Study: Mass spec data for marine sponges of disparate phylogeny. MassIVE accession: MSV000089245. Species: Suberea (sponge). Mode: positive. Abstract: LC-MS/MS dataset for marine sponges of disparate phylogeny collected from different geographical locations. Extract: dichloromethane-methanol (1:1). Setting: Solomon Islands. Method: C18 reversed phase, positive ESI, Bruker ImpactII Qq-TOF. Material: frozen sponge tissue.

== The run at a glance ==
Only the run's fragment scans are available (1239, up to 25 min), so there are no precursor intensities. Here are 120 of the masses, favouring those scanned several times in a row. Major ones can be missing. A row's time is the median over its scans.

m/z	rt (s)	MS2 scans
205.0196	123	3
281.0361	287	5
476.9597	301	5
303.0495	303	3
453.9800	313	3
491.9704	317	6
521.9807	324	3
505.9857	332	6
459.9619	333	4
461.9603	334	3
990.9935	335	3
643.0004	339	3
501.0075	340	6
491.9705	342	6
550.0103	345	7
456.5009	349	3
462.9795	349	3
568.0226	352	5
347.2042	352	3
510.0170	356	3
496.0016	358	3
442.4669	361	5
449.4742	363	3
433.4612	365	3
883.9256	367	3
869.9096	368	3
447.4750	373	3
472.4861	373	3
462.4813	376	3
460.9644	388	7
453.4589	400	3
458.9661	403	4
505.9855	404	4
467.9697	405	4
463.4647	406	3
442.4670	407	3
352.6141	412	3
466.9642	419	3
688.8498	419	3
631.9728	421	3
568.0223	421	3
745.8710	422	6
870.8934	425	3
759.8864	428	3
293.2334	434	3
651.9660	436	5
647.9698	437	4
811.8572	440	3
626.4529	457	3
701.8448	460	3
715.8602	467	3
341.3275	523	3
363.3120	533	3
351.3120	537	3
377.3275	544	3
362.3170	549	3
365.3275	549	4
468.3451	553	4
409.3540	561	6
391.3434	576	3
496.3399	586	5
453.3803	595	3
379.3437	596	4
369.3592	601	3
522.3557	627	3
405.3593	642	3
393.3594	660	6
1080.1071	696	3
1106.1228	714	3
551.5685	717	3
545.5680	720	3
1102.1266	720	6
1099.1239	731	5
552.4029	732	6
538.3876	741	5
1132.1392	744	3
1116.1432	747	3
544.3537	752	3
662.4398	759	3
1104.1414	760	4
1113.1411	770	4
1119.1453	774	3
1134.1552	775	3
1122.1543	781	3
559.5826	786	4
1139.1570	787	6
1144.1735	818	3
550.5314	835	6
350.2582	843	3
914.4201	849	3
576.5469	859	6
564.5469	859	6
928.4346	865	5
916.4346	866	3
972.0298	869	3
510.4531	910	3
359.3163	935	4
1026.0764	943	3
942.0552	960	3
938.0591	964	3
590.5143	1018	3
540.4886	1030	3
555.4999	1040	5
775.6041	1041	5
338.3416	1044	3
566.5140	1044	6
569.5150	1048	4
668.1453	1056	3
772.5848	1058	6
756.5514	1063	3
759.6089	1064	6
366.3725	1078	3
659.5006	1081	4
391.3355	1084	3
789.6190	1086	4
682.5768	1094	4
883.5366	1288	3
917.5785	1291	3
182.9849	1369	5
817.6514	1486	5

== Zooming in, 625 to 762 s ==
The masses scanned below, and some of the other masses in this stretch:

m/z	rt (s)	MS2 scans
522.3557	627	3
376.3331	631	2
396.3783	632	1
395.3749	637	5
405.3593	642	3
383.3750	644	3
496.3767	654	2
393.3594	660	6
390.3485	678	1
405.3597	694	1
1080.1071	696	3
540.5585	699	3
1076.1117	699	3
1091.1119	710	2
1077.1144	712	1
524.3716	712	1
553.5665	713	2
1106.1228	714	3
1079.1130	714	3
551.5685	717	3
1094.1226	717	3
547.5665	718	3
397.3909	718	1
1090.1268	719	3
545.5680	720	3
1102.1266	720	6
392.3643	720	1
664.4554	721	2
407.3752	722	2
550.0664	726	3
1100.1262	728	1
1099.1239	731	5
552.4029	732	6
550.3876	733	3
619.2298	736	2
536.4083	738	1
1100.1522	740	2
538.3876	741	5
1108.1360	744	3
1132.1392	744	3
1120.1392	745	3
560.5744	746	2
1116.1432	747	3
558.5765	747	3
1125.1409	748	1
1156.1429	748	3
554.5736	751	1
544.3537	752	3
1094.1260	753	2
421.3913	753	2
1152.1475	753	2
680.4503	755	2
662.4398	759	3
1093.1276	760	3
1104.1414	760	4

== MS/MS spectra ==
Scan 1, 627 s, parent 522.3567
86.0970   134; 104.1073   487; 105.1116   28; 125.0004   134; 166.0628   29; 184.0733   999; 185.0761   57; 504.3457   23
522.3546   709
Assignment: Fragment formulas: 184.0733 C5H15NO4P+, 104.1073 C5H14NO+. Level 3: LPC 18:1 | C26H52NO7P | [M+H]+.

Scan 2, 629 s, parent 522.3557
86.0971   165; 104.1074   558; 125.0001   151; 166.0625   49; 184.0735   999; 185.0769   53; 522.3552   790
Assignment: Assigned ions: 184.0735 C5H15NO4P+, 125.0001 C2H6O4P+, 104.1074 C5H14NO+, 86.0971 C5H12N+. lysophosphatidylcholine; LPC 18:1; C26H52NO7P; [M+H]+.

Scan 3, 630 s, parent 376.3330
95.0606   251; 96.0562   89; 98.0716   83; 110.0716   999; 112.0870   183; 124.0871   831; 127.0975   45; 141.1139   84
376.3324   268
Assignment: A weak lead: FA 18:1 amide of histamine, C23H41N3O, [M+H]+. Estimated probability 0.62.

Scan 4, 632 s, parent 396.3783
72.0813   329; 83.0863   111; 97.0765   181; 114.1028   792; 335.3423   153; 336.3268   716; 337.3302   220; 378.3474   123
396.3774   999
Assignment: C23H47N4O+; most likely C23H46N4O as [M+H]+. No structure assigned. Estimated probability 0.86. Class: Fatty Acyls. The selected precursor is its M+1 isotope peak.

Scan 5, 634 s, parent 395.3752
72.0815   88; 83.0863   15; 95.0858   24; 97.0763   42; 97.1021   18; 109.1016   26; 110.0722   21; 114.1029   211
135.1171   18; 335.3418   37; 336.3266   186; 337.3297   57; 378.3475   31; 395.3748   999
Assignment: Assigned product ions: 336.3266 C22H42NO+, 114.1029 C5H12N3+, 97.0763 C5H9N2+, 72.0815 C4H10N+. C23H47N4O+; most likely C23H46N4O as [M+H]+. No structure assigned. Estimated probability 0.94. Class: Fatty Acyls.

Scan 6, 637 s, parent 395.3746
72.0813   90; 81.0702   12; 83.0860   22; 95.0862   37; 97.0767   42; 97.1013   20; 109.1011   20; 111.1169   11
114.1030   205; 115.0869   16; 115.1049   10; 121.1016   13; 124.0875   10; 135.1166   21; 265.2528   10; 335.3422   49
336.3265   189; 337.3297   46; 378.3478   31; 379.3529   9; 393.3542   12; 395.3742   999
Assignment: C23H47N4O+; most likely C23H46N4O as [M+H]+. No structure assigned. Estimated probability 0.95. Class: Fatty Acyls.

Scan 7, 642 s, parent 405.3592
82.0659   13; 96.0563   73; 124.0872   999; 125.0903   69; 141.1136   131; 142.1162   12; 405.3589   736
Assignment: C24H45N4O+; most likely C24H44N4O as [M+H]+. No structure assigned. Estimated probability 0.98.
Possible structures for C24H44N4O [M+H]+ (probability): CCCCCCCCC=CCCCCCCCC(=O)NCCCc1cnc(N)[nH]1 (in silico) 0.20; something else 0.80

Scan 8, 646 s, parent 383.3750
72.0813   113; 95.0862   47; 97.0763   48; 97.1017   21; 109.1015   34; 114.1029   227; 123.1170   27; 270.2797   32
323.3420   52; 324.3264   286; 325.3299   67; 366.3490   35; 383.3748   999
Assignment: Fragments: 324.3264 C21H42NO+, 114.1029 C5H12N3+. Level 3: related to the [M+H]+ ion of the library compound, CCCCCCCCCCCCCCC(=O)NCCCCN=C(N)N, with +C2H4 (+28.0313 Da). Ion C22H47N4O+, neutral C22H46N4O. Likely change: C2H4 more (chain two carbons longer, or two methyls). The link is tentative.

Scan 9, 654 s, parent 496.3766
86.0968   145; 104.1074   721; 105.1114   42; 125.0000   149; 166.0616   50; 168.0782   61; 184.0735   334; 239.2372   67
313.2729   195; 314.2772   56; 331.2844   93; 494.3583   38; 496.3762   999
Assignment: Fragment formulas: 184.0735 C5H15NO4P+, 125.0000 C2H6O4P+, 104.1074 C5H14NO+. Likely the lipid LPC O-17:0 (C25H54NO6P, [M+H]+). Estimated probability 0.77.

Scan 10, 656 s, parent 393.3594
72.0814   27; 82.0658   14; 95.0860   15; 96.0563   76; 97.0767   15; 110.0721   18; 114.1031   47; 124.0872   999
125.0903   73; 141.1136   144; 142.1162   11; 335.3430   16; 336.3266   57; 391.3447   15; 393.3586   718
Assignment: Peaks explained: 141.1136 C6H13N4+, 124.0872 C6H10N3+. C23H45N4O+; most likely C23H44N4O as [M+H]+. No structure assigned. Estimated probability 0.97.
Possible structures for C23H44N4O [M+H]+ (probability): CCCCCCCCCCCCCCCCC(=O)NCCCc1cnc(N)[nH]1 (in silico) 0.22; something else 0.78

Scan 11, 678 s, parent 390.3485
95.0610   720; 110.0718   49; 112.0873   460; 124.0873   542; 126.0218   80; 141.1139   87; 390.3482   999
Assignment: Assigned ions: 124.0873 C6H10N3+, 112.0873 C5H10N3+, 110.0718 C5H8N3+, 95.0610 C5H7N2+. [M+H]+ of C24H43N3O; a weak lead is histamine-C19:1, CCCCCCCCC=CCCCCCCCCC(=O)NCCc1ncc[nH]1 or something close to it. Estimated probability 0.70.
Possible structures (probability): histamine-C19:1, CCCCCCCCC=CCCCCCCCCC(=O)NCCc1ncc[nH]1 as [M+H]+ 0.38; 3-(1H-imidazol-5-yl)-2-(octadecylamino)propanoic acid, CCCCCCCCCCCCCCCCCCNC(Cc1cnc[nH]1)C(=O)O as [M+H-H2O]+ 0.03; something else 0.59

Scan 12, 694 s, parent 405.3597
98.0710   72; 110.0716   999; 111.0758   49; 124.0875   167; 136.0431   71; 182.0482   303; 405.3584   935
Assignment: By mass alone: 124.0875 C6H10N3+, 110.0716 C5H8N3+, 98.0710 C4H8N3+. Often a marker: 110.0716 (histidine immonium); isomers are possible. No confident formula. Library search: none.

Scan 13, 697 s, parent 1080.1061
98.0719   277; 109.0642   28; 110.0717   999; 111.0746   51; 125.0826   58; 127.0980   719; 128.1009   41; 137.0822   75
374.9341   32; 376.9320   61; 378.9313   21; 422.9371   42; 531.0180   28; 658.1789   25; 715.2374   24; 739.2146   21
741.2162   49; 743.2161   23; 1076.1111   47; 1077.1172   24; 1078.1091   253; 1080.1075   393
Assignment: By mass alone: 127.0980 C5H11N4+, 125.0826 C5H9N4+, 110.0717 C5H8N3+. Often a marker: 110.0717 (histidine immonium); isomers are possible. No confident formula. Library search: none.

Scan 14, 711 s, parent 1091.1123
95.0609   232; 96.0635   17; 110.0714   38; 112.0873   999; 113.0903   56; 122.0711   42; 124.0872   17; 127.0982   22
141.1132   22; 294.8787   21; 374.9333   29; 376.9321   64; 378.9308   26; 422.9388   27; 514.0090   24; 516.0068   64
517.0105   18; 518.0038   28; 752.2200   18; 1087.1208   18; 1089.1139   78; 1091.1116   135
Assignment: By mass alone: 112.0873 C5H10N3+, 95.0609 C5H7N2+. No confident formula. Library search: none.

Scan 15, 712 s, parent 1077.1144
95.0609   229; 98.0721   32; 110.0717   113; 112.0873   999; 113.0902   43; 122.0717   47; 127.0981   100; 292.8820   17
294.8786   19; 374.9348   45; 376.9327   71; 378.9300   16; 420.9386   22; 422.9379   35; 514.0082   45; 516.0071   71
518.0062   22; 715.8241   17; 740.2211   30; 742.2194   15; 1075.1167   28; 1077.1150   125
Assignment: By mass alone: 127.0981 C5H11N4+, 112.0873 C5H10N3+, 110.0717 C5H8N3+, 95.0609 C5H7N2+. No confident formula. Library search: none.

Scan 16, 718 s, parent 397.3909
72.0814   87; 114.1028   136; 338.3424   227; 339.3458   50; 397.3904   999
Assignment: Fragment formulas: 338.3424 C22H44NO+, 114.1028 C5H12N3+, 72.0814 C4H10N+. C23H49N4O+; most likely C23H48N4O as [M+H]+. No structure assigned. Estimated probability 0.78.
Possible structures for C23H48N4O [M+H]+ (probability): N-[4-(diaminomethylideneamino)butyl]octadecanamide, CCCCCCCCCCCCCCCCCC(=O)NCCCCNC(=N)N (in silico) 0.09; something else 0.91

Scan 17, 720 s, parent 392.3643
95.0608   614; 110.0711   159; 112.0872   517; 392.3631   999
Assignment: Fragments: 112.0872 C5H10N3+, 110.0711 C5H8N3+, 95.0608 C5H7N2+. Ion formula probably C24H46N3O+. Estimated probability 0.87.

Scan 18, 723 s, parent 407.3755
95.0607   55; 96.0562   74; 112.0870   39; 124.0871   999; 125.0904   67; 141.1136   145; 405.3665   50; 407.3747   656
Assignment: Assigned product ions: 141.1136 C6H13N4+, 124.0871 C6H10N3+, 96.0562 C4H6N3+, 95.0607 C5H7N2+. C24H47N4O+; most likely C24H46N4O as [M+H]+. No structure assigned. Estimated probability 0.97.
Possible structures for C24H46N4O [M+H]+ (probability): CCCCCCCCCCCCCCCCCC(=O)NCCCc1cnc(N)[nH]1 (in silico) 0.19; something else 0.81

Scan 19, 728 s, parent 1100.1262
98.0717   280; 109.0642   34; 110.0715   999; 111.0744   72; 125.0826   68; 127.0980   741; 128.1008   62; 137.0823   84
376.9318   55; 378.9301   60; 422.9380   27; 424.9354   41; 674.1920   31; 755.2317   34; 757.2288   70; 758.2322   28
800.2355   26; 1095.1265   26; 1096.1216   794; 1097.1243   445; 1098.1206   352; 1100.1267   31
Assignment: By mass alone: 127.0980 C5H11N4+, 125.0826 C5H9N4+, 110.0715 C5H8N3+, 98.0717 C4H8N3+. Often a marker: 110.0715 (histidine immonium); isomers are possible. No confident formula. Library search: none.

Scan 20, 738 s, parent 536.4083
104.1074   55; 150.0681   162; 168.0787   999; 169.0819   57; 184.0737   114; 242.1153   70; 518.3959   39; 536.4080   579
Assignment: Assigned product ions: 242.1153 C8H21NO5P+, 184.0737 C5H15NO4P+, 168.0787 C5H15NO3P+, 104.1074 C5H14NO+. Composition C28H59NO6P+; not identified further. Estimated probability 1.00.

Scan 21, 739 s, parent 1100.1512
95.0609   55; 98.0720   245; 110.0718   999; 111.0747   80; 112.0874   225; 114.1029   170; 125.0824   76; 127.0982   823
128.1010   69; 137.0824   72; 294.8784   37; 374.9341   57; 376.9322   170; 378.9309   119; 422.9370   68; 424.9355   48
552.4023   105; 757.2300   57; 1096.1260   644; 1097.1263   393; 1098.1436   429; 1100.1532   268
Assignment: By mass alone: 127.0982 C5H11N4+, 125.0824 C5H9N4+, 114.1029 C5H12N3+, 112.0874 C5H10N3+, 110.0718 C5H8N3+. Often a marker: 110.0718 (histidine immonium); isomers are possible. No confident formula. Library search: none.

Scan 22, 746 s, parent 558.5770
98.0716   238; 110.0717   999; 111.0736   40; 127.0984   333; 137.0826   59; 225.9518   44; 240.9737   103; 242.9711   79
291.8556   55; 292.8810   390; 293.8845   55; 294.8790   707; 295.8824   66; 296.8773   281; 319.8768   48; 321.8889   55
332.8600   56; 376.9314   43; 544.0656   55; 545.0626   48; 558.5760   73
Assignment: By mass alone: 137.0826 C6H9N4+, 127.0984 C5H11N4+, 110.0717 C5H8N3+, 98.0716 C4H8N3+. Often a marker: 110.0717 (histidine immonium); isomers are possible. No confident formula. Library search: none.

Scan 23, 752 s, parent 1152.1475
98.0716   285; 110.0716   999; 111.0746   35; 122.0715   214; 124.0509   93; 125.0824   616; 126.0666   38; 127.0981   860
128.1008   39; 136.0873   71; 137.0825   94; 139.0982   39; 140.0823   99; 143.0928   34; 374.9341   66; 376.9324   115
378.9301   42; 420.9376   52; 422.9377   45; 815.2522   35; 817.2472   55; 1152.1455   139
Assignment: By mass alone: 127.0981 C5H11N4+, 125.0824 C5H9N4+, 122.0715 C6H8N3+, 110.0716 C5H8N3+, 98.0716 C4H8N3+. Often a marker: 110.0716 (histidine immonium); isomers are possible. No confident formula. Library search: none.

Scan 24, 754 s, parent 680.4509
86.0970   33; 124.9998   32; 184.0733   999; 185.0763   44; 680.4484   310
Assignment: Composition C34H67NO10P+; not identified further. Estimated probability 0.99. Class: Glycerophospholipids.

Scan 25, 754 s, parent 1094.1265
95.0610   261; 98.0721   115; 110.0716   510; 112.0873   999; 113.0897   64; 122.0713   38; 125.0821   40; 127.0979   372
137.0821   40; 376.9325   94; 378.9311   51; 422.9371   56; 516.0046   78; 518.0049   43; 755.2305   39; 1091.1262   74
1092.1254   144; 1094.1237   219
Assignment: By mass alone: 127.0979 C5H11N4+, 112.0873 C5H10N3+, 110.0716 C5H8N3+, 95.0610 C5H7N2+. Often a marker: 110.0716 (histidine immonium); isomers are possible. No confident formula. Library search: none.

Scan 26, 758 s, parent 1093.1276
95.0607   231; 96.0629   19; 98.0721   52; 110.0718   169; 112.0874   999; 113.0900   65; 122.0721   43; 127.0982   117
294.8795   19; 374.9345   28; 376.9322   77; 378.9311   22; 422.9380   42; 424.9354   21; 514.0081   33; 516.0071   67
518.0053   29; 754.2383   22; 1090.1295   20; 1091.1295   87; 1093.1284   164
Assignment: By mass alone: 127.0982 C5H11N4+, 112.0874 C5H10N3+, 110.0718 C5H8N3+, 95.0607 C5H7N2+. Often a marker: 110.0718 (histidine immonium); isomers are possible. No confident formula. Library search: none.

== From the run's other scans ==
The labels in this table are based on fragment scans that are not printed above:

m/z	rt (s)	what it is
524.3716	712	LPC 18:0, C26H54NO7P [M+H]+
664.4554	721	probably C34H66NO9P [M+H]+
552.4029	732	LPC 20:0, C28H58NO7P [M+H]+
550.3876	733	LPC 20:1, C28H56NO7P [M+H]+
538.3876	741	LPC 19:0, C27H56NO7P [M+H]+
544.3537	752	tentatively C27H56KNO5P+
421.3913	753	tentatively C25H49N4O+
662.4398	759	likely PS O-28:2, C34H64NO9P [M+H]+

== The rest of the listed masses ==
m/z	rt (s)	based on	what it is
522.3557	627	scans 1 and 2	LPC 18:1, C26H52NO7P [M+H]+
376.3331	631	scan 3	tentatively FA 18:1 amide of histamine, C23H41N3O [M+H]+
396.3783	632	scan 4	perhaps an isotope peak of C23H47N4O+
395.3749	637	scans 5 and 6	probably C23H46N4O [M+H]+
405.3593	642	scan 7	probably C24H44N4O [M+H]+
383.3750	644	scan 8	probably C22H46N4O [M+H]+
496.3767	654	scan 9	likely LPC O-17:0, C25H54NO6P [M+H]+
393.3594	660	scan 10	probably C23H44N4O [M+H]+
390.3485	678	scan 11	tentatively histamine-C19:1 or an isomer, C24H43N3O [M+H]+
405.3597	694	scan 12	not assigned
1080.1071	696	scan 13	not assigned
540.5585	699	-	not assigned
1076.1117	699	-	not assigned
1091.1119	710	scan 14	not assigned
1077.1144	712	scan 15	not assigned
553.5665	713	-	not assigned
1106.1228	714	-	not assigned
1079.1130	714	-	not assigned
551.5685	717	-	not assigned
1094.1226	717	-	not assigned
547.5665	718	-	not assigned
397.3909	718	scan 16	probably C23H48N4O [M+H]+
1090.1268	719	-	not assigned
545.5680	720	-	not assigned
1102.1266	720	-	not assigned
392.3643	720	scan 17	tentatively C24H46N3O+
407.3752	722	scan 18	probably C24H46N4O [M+H]+
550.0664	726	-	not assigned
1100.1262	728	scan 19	not assigned
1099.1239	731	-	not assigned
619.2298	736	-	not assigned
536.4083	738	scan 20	C28H59NO6P+
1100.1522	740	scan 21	not assigned
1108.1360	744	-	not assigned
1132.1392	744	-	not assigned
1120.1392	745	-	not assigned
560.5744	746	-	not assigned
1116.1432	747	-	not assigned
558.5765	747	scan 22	not assigned
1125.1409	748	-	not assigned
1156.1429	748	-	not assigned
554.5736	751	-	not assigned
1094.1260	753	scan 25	not assigned
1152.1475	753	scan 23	not assigned
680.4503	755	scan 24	C34H67NO10P+
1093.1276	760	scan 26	not assigned
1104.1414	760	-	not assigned